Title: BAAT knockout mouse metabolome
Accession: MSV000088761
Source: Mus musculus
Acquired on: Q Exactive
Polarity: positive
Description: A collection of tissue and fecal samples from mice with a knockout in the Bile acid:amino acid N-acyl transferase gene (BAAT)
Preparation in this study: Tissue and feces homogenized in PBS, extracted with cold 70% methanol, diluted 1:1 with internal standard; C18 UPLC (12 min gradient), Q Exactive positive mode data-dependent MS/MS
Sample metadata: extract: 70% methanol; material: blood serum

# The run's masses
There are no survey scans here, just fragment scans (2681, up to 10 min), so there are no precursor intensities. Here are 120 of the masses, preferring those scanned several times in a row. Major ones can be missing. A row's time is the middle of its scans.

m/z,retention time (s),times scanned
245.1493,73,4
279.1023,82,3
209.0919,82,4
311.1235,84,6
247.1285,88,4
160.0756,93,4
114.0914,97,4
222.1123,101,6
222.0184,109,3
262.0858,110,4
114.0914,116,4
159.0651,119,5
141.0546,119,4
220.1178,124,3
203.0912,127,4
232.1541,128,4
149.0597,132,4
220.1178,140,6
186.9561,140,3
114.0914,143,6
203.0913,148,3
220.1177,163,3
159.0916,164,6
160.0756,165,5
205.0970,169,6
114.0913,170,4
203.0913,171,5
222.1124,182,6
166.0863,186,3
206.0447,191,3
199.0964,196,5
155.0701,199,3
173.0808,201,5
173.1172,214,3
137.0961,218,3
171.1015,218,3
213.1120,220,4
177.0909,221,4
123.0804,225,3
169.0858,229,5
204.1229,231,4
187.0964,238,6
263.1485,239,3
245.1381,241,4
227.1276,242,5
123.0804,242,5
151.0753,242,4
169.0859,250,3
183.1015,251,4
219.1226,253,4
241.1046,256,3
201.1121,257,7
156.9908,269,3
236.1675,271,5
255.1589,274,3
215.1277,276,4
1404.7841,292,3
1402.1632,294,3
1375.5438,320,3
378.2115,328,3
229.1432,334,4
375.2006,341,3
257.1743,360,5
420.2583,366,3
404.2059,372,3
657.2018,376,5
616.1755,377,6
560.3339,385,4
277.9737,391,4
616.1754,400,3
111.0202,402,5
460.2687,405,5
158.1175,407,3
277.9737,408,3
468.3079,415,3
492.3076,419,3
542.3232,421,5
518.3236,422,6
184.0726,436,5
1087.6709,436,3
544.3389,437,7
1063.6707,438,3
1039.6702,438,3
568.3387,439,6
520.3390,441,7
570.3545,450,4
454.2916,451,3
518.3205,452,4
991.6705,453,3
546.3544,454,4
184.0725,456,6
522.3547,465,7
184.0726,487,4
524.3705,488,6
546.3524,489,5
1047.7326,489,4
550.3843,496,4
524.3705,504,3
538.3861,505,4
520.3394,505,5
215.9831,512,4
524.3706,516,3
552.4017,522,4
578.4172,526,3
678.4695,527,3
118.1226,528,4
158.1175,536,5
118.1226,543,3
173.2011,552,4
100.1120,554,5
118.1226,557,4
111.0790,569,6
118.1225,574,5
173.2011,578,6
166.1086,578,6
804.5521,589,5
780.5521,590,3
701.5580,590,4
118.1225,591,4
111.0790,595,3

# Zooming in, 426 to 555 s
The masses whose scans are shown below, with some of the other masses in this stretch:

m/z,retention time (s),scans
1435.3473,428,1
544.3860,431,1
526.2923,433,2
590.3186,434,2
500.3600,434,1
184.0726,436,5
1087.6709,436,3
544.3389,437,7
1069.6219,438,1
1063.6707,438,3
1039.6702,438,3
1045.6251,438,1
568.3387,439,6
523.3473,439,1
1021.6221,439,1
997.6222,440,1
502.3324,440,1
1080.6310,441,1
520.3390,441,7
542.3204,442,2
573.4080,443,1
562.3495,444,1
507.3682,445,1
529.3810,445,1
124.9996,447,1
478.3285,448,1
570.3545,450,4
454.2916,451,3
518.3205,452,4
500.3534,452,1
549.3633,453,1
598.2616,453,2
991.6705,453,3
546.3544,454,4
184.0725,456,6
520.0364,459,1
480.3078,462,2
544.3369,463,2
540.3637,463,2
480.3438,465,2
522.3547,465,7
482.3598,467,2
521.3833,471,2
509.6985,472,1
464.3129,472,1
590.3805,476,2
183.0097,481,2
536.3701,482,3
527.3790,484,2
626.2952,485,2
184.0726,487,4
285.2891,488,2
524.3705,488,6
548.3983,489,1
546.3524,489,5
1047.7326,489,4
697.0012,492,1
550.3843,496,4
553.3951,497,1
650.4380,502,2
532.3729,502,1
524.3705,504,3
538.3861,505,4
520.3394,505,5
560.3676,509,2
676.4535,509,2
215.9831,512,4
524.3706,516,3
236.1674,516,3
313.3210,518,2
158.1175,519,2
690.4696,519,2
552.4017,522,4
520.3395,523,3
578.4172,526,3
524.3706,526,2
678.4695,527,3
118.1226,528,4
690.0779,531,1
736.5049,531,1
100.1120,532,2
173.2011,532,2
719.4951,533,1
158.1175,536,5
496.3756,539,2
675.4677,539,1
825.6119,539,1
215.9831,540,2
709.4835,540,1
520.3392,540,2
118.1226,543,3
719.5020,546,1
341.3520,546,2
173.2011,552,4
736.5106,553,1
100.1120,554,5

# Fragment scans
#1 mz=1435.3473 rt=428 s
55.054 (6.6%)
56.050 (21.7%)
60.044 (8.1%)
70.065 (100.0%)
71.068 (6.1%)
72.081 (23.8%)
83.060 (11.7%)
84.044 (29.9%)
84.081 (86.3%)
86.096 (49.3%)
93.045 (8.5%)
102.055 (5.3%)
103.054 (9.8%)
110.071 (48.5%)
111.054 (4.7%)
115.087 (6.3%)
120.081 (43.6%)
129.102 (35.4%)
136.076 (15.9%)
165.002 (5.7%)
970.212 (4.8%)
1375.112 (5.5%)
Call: By mass alone: 136.076 C8H10NO+, 129.102 C6H13N2O+, 120.081 C8H10N+, 115.087 C5H11N2O+, 110.071 C5H8N3+, 103.054 C8H7+, 102.055 C4H8NO2+, 93.045 C5H5N2+, 86.096 C5H12N+, 84.081 C5H10N+, 84.044 C4H6NO+, 83.060 C4H7N2+, 72.081 C4H10N+, 70.065 C4H8N+, 60.044 C2H6NO+, 56.050 C3H6N+, 55.054 C4H7+. Often a marker: 136.076 (tyrosine immonium), 120.081 (phenylalanine immonium), 110.071 (histidine immonium); isomers are possible.

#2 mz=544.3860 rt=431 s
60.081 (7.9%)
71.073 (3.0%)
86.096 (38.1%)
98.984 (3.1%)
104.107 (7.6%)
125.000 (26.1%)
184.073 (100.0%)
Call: By mass alone: 104.107 C5H14NO+, 86.096 C5H12N+, 60.081 C3H10N+.

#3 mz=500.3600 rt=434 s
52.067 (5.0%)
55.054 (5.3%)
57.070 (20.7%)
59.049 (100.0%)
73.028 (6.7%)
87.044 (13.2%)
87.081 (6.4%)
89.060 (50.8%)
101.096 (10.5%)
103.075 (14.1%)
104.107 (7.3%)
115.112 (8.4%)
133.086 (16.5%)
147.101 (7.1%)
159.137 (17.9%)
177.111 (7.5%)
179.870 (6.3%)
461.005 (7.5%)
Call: By mass alone: 133.086 C6H13O3+, 115.112 C7H15O+, 104.107 C5H14NO+, 103.075 C5H11O2+, 101.096 C6H13O+, 89.060 C4H9O2+, 87.081 C5H11O+, 87.044 C4H7O2+, 73.028 C3H5O2+, 59.049 C3H7O+, 57.070 C4H9+, 55.054 C4H7+. Often a marker: 133.086 (polyethylene glycol unit), 89.060 (polyethylene glycol unit); isomers are possible.

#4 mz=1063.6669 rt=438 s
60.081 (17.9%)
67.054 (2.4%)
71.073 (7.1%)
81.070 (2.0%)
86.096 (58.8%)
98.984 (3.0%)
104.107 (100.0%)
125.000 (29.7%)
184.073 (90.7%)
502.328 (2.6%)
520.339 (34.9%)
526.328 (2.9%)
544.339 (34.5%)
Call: Ion formula probably C54H101N2O14P2+. Another ion of the same compound would help confirm this.
Annotated peaks:
60.081 C3H10N+
86.096 C5H12N+
104.107 C5H14NO+
125.000 C2H6O4P+
184.073 C5H15NO4P+

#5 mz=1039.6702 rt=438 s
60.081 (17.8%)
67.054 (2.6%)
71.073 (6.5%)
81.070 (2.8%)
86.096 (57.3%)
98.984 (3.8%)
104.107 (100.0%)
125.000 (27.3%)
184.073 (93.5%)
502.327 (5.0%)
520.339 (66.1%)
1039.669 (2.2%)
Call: Ion formula probably C52H101N2O14P2+.
Annotated peaks:
60.081 C3H10N+
86.096 C5H12N+
104.107 C5H14NO+
125.000 C2H6O4P+
184.073 C5H15NO4P+
502.327 C26H49NO6P+
1039.669 C52H101N2O14P2+ (precursor)

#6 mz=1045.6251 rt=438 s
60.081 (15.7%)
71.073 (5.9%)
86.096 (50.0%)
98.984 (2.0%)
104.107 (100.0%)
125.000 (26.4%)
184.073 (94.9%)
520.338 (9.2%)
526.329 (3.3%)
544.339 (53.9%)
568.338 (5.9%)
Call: By mass alone: 104.107 C5H14NO+, 86.096 C5H12N+, 60.081 C3H10N+. Often a marker: 104.107 (choline); isomers are possible.

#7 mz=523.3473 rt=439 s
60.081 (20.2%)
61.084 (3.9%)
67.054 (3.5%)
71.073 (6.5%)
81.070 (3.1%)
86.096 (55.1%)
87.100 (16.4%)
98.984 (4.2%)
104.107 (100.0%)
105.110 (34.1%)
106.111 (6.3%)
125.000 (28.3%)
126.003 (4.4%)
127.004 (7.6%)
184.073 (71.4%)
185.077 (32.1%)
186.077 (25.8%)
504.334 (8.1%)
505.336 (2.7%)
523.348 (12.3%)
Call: Tentatively the lipid LPC 17:2 (C25H48NO7P, [M+NH4]+).
Annotated peaks:
60.081 C3H10N+
86.096 C5H12N+
98.984 H4O4P+
104.107 C5H14NO+
125.000 C2H6O4P+
184.073 C5H15NO4P+
523.348 C25H52N2O7P+ (precursor)

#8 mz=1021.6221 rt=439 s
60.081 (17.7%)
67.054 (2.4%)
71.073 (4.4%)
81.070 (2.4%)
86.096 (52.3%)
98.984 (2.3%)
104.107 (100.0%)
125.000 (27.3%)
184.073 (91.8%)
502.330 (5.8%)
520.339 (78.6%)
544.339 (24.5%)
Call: By mass alone: 104.107 C5H14NO+, 86.096 C5H12N+, 60.081 C3H10N+. Often a marker: 104.107 (choline); isomers are possible.

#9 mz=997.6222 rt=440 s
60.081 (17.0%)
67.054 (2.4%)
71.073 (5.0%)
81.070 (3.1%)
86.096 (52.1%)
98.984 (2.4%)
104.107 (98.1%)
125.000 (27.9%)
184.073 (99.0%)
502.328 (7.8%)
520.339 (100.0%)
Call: By mass alone: 104.107 C5H14NO+, 86.096 C5H12N+, 60.081 C3H10N+. Often a marker: 104.107 (choline); isomers are possible.

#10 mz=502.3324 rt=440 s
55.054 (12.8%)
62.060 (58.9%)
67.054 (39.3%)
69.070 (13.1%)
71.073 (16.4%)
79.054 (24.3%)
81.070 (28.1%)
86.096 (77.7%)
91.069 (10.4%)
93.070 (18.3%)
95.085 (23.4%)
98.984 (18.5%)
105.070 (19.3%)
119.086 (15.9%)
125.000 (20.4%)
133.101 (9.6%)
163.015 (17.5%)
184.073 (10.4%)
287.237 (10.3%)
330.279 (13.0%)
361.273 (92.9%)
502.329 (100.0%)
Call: By mass alone: 133.101 C10H13+, 119.086 C9H11+, 105.070 C8H9+, 95.085 C7H11+, 93.070 C7H9+, 86.096 C5H12N+, 81.070 C6H9+, 79.054 C6H7+, 69.070 C5H9+, 67.054 C5H7+, 62.060 C2H8NO+, 55.054 C4H7+.

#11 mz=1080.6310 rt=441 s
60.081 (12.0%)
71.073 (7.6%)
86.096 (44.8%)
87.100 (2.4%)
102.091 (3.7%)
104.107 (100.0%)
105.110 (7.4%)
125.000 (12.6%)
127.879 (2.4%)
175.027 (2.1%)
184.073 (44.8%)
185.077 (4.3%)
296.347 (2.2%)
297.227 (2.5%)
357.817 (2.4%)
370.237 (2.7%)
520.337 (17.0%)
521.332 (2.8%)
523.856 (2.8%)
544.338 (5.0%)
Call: By mass alone: 104.107 C5H14NO+, 86.096 C5H12N+, 60.081 C3H10N+. Often a marker: 104.107 (choline); isomers are possible.

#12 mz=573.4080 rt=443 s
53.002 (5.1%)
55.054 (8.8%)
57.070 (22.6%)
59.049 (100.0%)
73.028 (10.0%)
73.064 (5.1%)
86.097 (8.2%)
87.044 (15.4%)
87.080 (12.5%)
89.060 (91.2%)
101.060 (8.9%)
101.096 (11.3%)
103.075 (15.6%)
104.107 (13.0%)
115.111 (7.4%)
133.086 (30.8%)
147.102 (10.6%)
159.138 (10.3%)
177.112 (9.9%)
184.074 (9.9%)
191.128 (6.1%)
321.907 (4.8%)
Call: Ion formula probably C30H57N2O8+. Another ion of the same compound would help confirm this.
Annotated peaks:
53.002 C3HO+
55.054 C4H7+
57.070 C4H9+
59.049 C3H7O+
73.028 C3H5O2+
73.064 C4H9O+
86.097 C5H12N+
87.044 C4H7O2+
87.080 C5H11O+
101.060 C5H9O2+
101.096 C6H13O+
103.075 C5H11O2+
104.107 C5H14NO+
115.111 C7H15O+
147.102 C7H15O3+
159.138 C9H19O2+
191.128 C9H19O4+

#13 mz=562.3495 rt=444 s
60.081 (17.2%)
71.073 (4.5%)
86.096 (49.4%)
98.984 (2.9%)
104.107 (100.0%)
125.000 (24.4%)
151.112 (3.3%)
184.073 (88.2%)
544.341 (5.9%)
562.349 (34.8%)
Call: Likely the lipid PC 20:2 (C28H52NO8P, [M+H]+).
Annotated peaks:
60.081 C3H10N+
86.096 C5H12N+
104.107 C5H14NO+
125.000 C2H6O4P+
184.073 C5H15NO4P+
544.341 C28H51NO7P+ (loss of H2O)
562.349 C28H53NO8P+ (precursor)

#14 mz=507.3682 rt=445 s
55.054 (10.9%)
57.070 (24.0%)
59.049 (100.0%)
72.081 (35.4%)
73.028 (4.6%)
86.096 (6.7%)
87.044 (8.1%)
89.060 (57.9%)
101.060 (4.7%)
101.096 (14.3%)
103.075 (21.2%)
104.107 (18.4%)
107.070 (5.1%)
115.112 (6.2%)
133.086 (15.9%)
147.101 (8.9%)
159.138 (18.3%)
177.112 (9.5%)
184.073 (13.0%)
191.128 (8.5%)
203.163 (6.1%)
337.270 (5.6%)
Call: Ion formula probably C30H51O6+. This spectrum alone may not be enough to confirm it.
Annotated peaks:
55.054 C4H7+
57.070 C4H9+
59.049 C3H7O+
73.028 C3H5O2+
87.044 C4H7O2+
101.060 C5H9O2+
101.096 C6H13O+
103.075 C5H11O2+
107.070 C4H11O3+
115.112 C7H15O+
147.101 C7H15O3+
159.138 C9H19O2+
191.128 C9H19O4+
203.163 C11H23O3+

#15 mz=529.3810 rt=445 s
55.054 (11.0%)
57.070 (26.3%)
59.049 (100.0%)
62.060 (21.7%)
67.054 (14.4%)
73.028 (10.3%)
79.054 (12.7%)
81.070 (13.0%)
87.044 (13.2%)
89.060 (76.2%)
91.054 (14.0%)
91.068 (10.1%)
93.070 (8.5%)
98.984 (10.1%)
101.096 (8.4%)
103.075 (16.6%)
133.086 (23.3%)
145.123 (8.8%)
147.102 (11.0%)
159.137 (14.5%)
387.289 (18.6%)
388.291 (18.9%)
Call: By mass alone: 159.137 C9H19O2+, 147.102 C7H15O3+, 145.123 C8H17O2+, 133.086 C6H13O3+, 103.075 C5H11O2+, 101.096 C6H13O+, 93.070 C7H9+, 91.054 C7H7+, 89.060 C4H9O2+, 87.044 C4H7O2+, 81.070 C6H9+, 79.054 C6H7+, 73.028 C3H5O2+, 67.054 C5H7+, 62.060 C2H8NO+, 59.049 C3H7O+, 57.070 C4H9+, 55.054 C4H7+. Often a marker: 133.086 (polyethylene glycol unit), 89.060 (polyethylene glycol unit); isomers are possible.

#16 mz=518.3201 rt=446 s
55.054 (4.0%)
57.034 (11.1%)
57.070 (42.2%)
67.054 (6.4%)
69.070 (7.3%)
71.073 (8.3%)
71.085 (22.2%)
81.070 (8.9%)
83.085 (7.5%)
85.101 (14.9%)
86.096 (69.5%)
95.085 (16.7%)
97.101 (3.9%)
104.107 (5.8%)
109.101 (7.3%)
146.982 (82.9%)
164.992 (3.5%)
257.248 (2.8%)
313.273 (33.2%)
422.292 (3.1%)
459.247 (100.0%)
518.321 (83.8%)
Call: Likely the lipid LPC 16:0 (C24H50NO7P, [M+Na]+).
Annotated peaks:
57.034 C3H5O+
57.070 C4H9+
67.054 C5H7+
69.070 C5H9+
71.085 C5H11+
81.070 C6H9+
83.085 C6H11+
85.101 C6H13+
86.096 C5H12N+
95.085 C7H11+
104.107 C5H14NO+
109.101 C8H13+
146.982 C2H5NaO4P+
313.273 C19H37O3+
459.247 C21H41NaO7P+ (loss of C3H9N)
518.321 C24H50NNaO7P+ (precursor)

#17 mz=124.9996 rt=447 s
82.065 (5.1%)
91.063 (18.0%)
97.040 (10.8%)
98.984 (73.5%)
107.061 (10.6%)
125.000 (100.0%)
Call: Ion formula probably C2H6O4P+. Possibly formed in the source.
Annotated peaks:
98.984 H4O4P+ (loss of C2H2)
125.000 C2H6O4P+ (precursor)

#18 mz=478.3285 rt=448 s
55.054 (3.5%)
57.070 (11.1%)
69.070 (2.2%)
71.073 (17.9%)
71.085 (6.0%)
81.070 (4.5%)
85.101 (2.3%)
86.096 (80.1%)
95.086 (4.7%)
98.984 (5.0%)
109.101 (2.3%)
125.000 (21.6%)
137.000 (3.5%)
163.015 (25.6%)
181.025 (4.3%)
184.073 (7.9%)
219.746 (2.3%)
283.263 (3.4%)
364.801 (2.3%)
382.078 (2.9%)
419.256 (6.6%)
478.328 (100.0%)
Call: Likely the lipid LPC 16:0 (C24H50NO7P, [M+H-H2O]+).
Annotated peaks:
55.054 C4H7+
57.070 C4H9+
71.085 C5H11+
81.070 C6H9+
86.096 C5H12N+
95.086 C7H11+
98.984 H4O4P+
125.000 C2H6O4P+
137.000 C3H6O4P+
163.015 C5H8O4P+
181.025 C5H10O5P+
184.073 C5H15NO4P+
283.263 C18H35O2+
419.256 C21H40O6P+ (loss of C3H9N)
478.328 C24H49NO6P+ (precursor)

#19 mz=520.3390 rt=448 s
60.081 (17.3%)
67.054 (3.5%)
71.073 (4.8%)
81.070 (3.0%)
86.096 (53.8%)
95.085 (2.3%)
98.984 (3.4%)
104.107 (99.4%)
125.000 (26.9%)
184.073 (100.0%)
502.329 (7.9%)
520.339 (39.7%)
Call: Level 3: LPC 18:2 | C26H50NO7P | [M+H]+. Double-bond position and branching are not determined.
Annotated peaks:
60.081 C3H10N+
86.096 C5H12N+
104.107 C5H14NO+
125.000 C2H6O4P+
184.073 C5H15NO4P+
502.329 C26H49NO6P+ (loss of H2O)
520.339 C26H51NO7P+ (precursor)

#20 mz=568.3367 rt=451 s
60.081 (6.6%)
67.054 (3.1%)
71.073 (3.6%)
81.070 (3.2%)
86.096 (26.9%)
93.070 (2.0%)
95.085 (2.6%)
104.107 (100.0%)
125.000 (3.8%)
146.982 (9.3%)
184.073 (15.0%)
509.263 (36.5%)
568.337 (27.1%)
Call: Tentatively the lipid LPC 20:3 (C28H52NO7P, [M+Na]+).
Annotated peaks:
60.081 C3H10N+
86.096 C5H12N+
104.107 C5H14NO+
146.982 C2H5NaO4P+
509.263 C25H43NaO7P+ (loss of C3H9N)
568.337 C28H52NNaO7P+ (precursor)

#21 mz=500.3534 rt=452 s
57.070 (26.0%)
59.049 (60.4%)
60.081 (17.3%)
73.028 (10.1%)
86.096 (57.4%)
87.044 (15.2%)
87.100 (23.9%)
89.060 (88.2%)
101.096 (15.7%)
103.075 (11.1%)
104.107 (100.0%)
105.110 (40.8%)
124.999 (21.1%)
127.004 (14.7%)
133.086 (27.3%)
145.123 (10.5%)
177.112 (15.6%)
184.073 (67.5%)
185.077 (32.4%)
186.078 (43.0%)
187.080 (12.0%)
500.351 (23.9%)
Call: By mass alone: 145.123 C8H17O2+, 133.086 C6H13O3+, 104.107 C5H14NO+, 103.075 C5H11O2+, 101.096 C6H13O+, 89.060 C4H9O2+, 87.044 C4H7O2+, 86.096 C5H12N+, 73.028 C3H5O2+, 60.081 C3H10N+, 59.049 C3H7O+, 57.070 C4H9+. Often a marker: 133.086 (polyethylene glycol unit), 104.107 (choline), 89.060 (polyethylene glycol unit); isomers are possible.

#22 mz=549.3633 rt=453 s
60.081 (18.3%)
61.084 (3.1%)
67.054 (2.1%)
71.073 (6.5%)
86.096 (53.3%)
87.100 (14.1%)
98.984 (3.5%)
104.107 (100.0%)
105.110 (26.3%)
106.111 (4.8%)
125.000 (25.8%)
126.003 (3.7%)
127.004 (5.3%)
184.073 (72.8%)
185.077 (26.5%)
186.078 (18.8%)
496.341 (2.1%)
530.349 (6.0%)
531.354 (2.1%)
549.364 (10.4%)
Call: By mass alone: 104.107 C5H14NO+, 86.096 C5H12N+, 60.081 C3H10N+. Often a marker: 104.107 (choline); isomers are possible.

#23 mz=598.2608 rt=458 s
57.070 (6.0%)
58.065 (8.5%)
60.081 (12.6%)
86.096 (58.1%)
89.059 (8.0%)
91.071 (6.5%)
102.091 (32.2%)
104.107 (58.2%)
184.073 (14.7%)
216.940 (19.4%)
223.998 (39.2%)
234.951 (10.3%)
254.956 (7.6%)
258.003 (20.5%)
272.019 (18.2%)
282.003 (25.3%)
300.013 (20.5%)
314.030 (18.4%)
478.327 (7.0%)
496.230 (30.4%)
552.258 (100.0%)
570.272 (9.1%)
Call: By mass alone: 104.107 C5H14NO+, 102.091 C5H12NO+, 89.059 C4H9O2+, 86.096 C5H12N+, 60.081 C3H10N+, 58.065 C3H8N+, 57.070 C4H9+. Often a marker: 104.107 (choline); isomers are possible.

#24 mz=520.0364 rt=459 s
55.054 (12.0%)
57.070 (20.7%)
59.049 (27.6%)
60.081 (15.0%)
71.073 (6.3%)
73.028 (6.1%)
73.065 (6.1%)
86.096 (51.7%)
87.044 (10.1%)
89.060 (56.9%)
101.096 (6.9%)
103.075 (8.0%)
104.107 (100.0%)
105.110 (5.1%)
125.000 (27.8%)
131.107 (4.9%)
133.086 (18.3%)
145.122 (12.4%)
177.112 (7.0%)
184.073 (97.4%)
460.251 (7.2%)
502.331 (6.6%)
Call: By mass alone: 145.122 C8H17O2+, 133.086 C6H13O3+, 104.107 C5H14NO+, 103.075 C5H11O2+, 101.096 C6H13O+, 89.060 C4H9O2+, 87.044 C4H7O2+, 86.096 C5H12N+, 73.065 C4H9O+, 73.028 C3H5O2+, 60.081 C3H10N+, 59.049 C3H7O+, 57.070 C4H9+, 55.054 C4H7+. Often a marker: 133.086 (polyethylene glycol unit), 104.107 (choline), 89.060 (polyethylene glycol unit); isomers are possible.

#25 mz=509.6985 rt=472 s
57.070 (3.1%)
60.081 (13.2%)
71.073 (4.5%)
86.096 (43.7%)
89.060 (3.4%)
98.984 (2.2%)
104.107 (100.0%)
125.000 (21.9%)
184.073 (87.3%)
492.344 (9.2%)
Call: By mass alone: 104.107 C5H14NO+, 86.096 C5H12N+, 60.081 C3H10N+. Often a marker: 104.107 (choline); isomers are possible.

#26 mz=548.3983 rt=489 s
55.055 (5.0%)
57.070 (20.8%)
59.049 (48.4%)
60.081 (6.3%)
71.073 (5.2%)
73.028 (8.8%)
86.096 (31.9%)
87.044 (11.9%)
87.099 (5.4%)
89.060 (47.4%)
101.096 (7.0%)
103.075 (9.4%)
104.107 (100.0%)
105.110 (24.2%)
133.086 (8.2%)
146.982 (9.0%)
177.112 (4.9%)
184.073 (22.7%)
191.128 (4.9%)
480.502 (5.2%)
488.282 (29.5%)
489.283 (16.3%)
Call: By mass alone: 104.107 C5H14NO+, 103.075 C5H11O2+, 101.096 C6H13O+, 89.060 C4H9O2+, 87.044 C4H7O2+, 86.096 C5H12N+, 73.028 C3H5O2+, 60.081 C3H10N+, 59.049 C3H7O+, 57.070 C4H9+. Often a marker: 104.107 (choline), 89.060 (polyethylene glycol unit); isomers are possible. Ranked ion formulas (unconfirmed): C29H58NO6S+, score 0.12.

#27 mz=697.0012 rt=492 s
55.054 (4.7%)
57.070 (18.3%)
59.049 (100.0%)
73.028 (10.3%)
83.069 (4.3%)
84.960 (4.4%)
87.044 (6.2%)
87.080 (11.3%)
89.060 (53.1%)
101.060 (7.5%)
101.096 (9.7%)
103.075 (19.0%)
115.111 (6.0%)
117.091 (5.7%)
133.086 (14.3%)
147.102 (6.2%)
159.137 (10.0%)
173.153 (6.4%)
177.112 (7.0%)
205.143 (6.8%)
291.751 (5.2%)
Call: By mass alone: 147.102 C7H15O3+, 133.086 C6H13O3+, 117.091 C6H13O2+, 115.111 C7H15O+, 103.075 C5H11O2+, 101.096 C6H13O+, 101.060 C5H9O2+, 89.060 C4H9O2+, 87.080 C5H11O+, 87.044 C4H7O2+, 73.028 C3H5O2+, 59.049 C3H7O+, 57.070 C4H9+. Often a marker: 89.060 (polyethylene glycol unit); isomers are possible.

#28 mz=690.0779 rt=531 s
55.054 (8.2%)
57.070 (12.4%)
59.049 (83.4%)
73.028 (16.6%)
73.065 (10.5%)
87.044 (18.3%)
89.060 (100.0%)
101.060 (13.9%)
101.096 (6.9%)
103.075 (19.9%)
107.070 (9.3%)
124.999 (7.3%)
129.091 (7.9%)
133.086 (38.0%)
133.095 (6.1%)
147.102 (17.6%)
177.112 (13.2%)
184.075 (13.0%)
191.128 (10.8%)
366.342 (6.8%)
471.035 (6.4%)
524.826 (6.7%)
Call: Ranked ion formulas (unconfirmed): C25H24NO22+, score 0.56. Under C25H24NO22+: assigned ions: 184.075 C12H10NO+, 147.102 C7H15O3+, 133.086 C6H13O3+, 129.091 C7H13O2+, 107.070 C4H11O3+, 103.075 C5H11O2+, 101.096 C6H13O+, 101.060 C5H9O2+, 89.060 C4H9O2+, 87.044 C4H7O2+, 73.065 C4H9O+, 73.028 C3H5O2+, 59.049 C3H7O+, 57.070 C4H9+, 55.054 C4H7+.

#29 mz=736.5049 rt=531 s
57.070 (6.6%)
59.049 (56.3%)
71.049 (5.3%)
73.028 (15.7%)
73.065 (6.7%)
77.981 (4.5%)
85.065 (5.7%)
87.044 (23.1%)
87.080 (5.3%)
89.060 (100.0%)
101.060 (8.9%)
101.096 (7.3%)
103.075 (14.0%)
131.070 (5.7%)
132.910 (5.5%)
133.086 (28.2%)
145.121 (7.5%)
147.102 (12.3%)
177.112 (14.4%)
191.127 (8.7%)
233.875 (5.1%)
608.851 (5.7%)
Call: By mass alone: 147.102 C7H15O3+, 133.086 C6H13O3+, 103.075 C5H11O2+, 101.096 C6H13O+, 101.060 C5H9O2+, 89.060 C4H9O2+, 87.080 C5H11O+, 87.044 C4H7O2+, 85.065 C5H9O+, 73.065 C4H9O+, 73.028 C3H5O2+, 71.049 C4H7O+, 59.049 C3H7O+, 57.070 C4H9+. Often a marker: 133.086 (polyethylene glycol unit), 89.060 (polyethylene glycol unit); isomers are possible.

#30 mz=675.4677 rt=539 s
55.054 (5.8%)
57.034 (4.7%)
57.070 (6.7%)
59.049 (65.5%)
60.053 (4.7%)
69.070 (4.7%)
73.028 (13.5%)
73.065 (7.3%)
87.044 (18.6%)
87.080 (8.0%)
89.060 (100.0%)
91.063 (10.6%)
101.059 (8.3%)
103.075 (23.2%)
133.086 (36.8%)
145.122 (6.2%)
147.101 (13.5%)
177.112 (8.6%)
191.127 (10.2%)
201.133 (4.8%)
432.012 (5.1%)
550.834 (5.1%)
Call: Ranked ion formulas (unconfirmed): C36H67O11+, score 0.72. If right, neutral C36H66O11, [M+H]+. Under C36H67O11+: fragments: 191.127 C9H19O4+, 177.112 C8H17O4+, 147.101 C7H15O3+, 145.122 C8H17O2+, 133.086 C6H13O3+, 103.075 C5H11O2+, 101.059 C5H9O2+, 89.060 C4H9O2+, 87.080 C5H11O+, 87.044 C4H7O2+, 73.065 C4H9O+, 73.028 C3H5O2+, 69.070 C5H9+, 59.049 C3H7O+, 57.070 C4H9+, 57.034 C3H5O+, 55.054 C4H7+.

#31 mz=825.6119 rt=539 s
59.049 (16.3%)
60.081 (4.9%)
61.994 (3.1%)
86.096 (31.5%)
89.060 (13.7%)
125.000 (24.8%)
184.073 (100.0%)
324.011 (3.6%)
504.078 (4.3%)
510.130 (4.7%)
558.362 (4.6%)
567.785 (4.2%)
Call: C46H86N2O8P+; most likely C46H82NO8P as [M+NH4]+. No structure assigned.
Annotated peaks:
59.049 C3H7O+
60.081 C3H10N+
86.096 C5H12N+
125.000 C2H6O4P+
184.073 C5H15NO4P+

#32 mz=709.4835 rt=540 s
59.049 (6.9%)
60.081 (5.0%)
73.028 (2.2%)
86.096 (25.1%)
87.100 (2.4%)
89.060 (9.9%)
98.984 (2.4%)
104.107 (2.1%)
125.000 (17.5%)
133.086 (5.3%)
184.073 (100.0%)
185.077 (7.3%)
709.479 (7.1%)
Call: The ion is C36H71NO10P+. What was isolated is the M+1 isotope of that ion.

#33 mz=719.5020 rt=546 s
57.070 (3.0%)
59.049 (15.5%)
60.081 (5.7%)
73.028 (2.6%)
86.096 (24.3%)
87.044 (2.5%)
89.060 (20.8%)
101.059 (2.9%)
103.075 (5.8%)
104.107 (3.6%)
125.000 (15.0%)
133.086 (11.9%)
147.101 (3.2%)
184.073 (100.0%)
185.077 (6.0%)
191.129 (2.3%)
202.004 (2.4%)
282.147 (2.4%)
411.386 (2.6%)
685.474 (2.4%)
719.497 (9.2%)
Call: By mass alone: 133.086 C6H13O3+, 103.075 C5H11O2+, 89.060 C4H9O2+, 86.096 C5H12N+, 60.081 C3H10N+, 59.049 C3H7O+. Often a marker: 89.060 (polyethylene glycol unit); isomers are possible.

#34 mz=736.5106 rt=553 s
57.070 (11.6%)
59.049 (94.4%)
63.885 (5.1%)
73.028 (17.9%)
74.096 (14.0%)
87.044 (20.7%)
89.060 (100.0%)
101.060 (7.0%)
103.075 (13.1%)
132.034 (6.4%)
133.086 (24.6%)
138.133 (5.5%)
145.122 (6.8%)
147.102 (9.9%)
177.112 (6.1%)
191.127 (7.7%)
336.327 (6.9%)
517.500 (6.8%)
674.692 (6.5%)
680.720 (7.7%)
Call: Ranked ion formulas (unconfirmed): C38H75NO10P+, score 0.73; C40H70N3O9+, score 0.22. If right, neutral C38H74NO10P, [M+H]+. Under C38H75NO10P+: assigned ions: 336.327 C22H42NO+, 191.127 C9H19O4+, 147.102 C7H15O3+, 145.122 C8H17O2+, 103.075 C5H11O2+, 101.060 C5H9O2+, 87.044 C4H7O2+, 74.096 C4H12N+, 73.028 C3H5O2+, 59.049 C3H7O+, 57.070 C4H9+.

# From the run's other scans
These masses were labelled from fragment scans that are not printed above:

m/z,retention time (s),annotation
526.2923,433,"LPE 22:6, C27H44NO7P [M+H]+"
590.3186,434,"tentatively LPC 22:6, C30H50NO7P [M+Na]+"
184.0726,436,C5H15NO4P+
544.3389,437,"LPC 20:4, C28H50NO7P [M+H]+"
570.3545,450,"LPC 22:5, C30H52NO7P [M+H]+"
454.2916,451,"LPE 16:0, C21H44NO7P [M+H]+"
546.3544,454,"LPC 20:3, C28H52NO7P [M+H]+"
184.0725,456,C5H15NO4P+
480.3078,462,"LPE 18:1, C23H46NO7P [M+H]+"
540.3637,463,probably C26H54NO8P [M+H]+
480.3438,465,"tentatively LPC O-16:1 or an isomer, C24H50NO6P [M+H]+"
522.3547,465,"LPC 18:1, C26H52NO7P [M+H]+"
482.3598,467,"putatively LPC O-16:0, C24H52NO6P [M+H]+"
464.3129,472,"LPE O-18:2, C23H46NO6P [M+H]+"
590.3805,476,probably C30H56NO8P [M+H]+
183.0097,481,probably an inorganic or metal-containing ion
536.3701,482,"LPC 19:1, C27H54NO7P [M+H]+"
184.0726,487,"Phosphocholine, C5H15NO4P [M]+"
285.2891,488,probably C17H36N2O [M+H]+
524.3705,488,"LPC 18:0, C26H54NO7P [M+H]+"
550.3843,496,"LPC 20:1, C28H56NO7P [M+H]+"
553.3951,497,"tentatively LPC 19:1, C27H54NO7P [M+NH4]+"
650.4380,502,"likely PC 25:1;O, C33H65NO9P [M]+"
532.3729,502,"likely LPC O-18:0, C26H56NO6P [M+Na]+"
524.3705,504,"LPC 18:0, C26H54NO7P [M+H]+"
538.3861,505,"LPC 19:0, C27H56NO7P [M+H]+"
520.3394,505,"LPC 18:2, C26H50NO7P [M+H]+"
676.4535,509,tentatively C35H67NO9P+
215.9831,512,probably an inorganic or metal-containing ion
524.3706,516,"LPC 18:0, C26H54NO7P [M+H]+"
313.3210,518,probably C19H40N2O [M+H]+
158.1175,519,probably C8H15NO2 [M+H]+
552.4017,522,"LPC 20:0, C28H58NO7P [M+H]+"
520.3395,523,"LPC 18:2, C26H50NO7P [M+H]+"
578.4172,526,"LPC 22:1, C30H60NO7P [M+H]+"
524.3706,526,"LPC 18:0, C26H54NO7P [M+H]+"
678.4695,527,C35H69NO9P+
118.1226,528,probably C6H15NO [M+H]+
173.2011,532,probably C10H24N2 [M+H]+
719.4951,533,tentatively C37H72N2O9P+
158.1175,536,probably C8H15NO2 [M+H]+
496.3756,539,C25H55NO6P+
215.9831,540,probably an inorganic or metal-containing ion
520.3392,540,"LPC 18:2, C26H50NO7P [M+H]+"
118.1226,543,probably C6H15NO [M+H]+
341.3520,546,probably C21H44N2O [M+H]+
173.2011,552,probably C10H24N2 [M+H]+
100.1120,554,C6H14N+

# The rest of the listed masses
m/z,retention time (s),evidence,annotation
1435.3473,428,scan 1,no label
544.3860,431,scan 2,no label
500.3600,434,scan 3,no label
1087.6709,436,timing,probably [2M+H]+ of the molecule that gives 544.3389 (LPC 20:4)
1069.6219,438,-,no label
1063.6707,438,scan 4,tentatively C54H101N2O14P2+
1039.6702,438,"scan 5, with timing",probably [2M+H]+ of the molecule that gives 520.3390 (LPC 18:2)
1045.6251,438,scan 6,no label
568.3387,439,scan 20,"tentatively LPC 20:3, C28H52NO7P [M+Na]+"
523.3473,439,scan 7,"tentatively LPC 17:2, C25H48NO7P [M+NH4]+"
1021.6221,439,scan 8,no label
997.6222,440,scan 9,no label
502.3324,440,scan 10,no label
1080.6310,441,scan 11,no label
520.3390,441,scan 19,"LPC 18:2, C26H50NO7P [M+H]+"
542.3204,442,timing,probably [M+Na]+ of the molecule that gives 520.3390 (LPC 18:2)
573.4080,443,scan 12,tentatively C30H57N2O8+
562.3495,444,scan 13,"likely PC 20:2, C28H52NO8P [M+H]+"
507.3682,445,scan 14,tentatively C30H51O6+
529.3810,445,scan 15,no label
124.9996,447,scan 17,tentatively C2H6O4P+
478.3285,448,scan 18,"likely LPC 16:0, C24H50NO7P [M+H-H2O]+"
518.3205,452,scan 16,"likely LPC 16:0, C24H50NO7P [M+Na]+"
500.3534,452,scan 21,no label
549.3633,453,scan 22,no label
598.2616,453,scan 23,no label
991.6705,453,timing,probably [2M+H]+ of the molecule that gives 518.3205 (likely LPC 16:0)
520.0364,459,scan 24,no label
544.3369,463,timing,probably [M+Na]+ of the molecule that gives 522.3547 (LPC 18:1)
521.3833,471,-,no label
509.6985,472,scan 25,no label
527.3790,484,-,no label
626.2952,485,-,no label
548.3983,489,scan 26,no label
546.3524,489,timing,probably [M+Na]+ of the molecule that gives 524.3705 (LPC 18:0)
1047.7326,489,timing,probably [2M+H]+ of the molecule that gives 524.3705 (LPC 18:0)
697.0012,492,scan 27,no label
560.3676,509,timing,probably [M+Na]+ of the molecule that gives 538.3861 (LPC 19:0)
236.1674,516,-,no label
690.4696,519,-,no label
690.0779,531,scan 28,no label
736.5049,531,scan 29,no label
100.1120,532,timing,probably [M+H-H2O]+ of the molecule that gives 118.1226 (C6H15NO)
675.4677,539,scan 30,no label
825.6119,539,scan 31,probably C46H82NO8P [M+NH4]+
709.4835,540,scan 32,perhaps an isotope peak of C36H71NO10P+
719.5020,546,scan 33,no label
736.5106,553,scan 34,no label

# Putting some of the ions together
- At 437 s, 2 masses probably come from one molecule, LPC 20:4 (C28H50NO7P): 544.3389 [M+H]+ and 1087.6709 [2M+H]+.
- At 441 s, 3 masses probably come from one molecule, LPC 18:2 (C26H50NO7P): 520.3390 [M+H]+, 542.3204 [M+Na]+ and 1039.6702 [2M+H]+.
- At 452 s, 2 masses probably come from one molecule, likely LPC 16:0 (C24H50NO7P): 518.3205 [M+Na]+ and 991.6705 [2M+H]+.
- At 465 s, 2 masses probably come from one molecule, LPC 18:1 (C26H52NO7P): 522.3547 [M+H]+ and 544.3369 [M+Na]+.
- At 488 s, 3 masses probably come from one molecule, LPC 18:0 (C26H54NO7P): 524.3705 [M+H]+, 546.3524 [M+Na]+ and 1047.7326 [2M+H]+.
- At 505 s, 2 masses probably come from one molecule, LPC 19:0 (C27H56NO7P): 538.3861 [M+H]+ and 560.3676 [M+Na]+.
- At 528 s, 2 masses probably come from one molecule, C6H15NO: 118.1226 [M+H]+ and 100.1120 [M+H-H2O]+.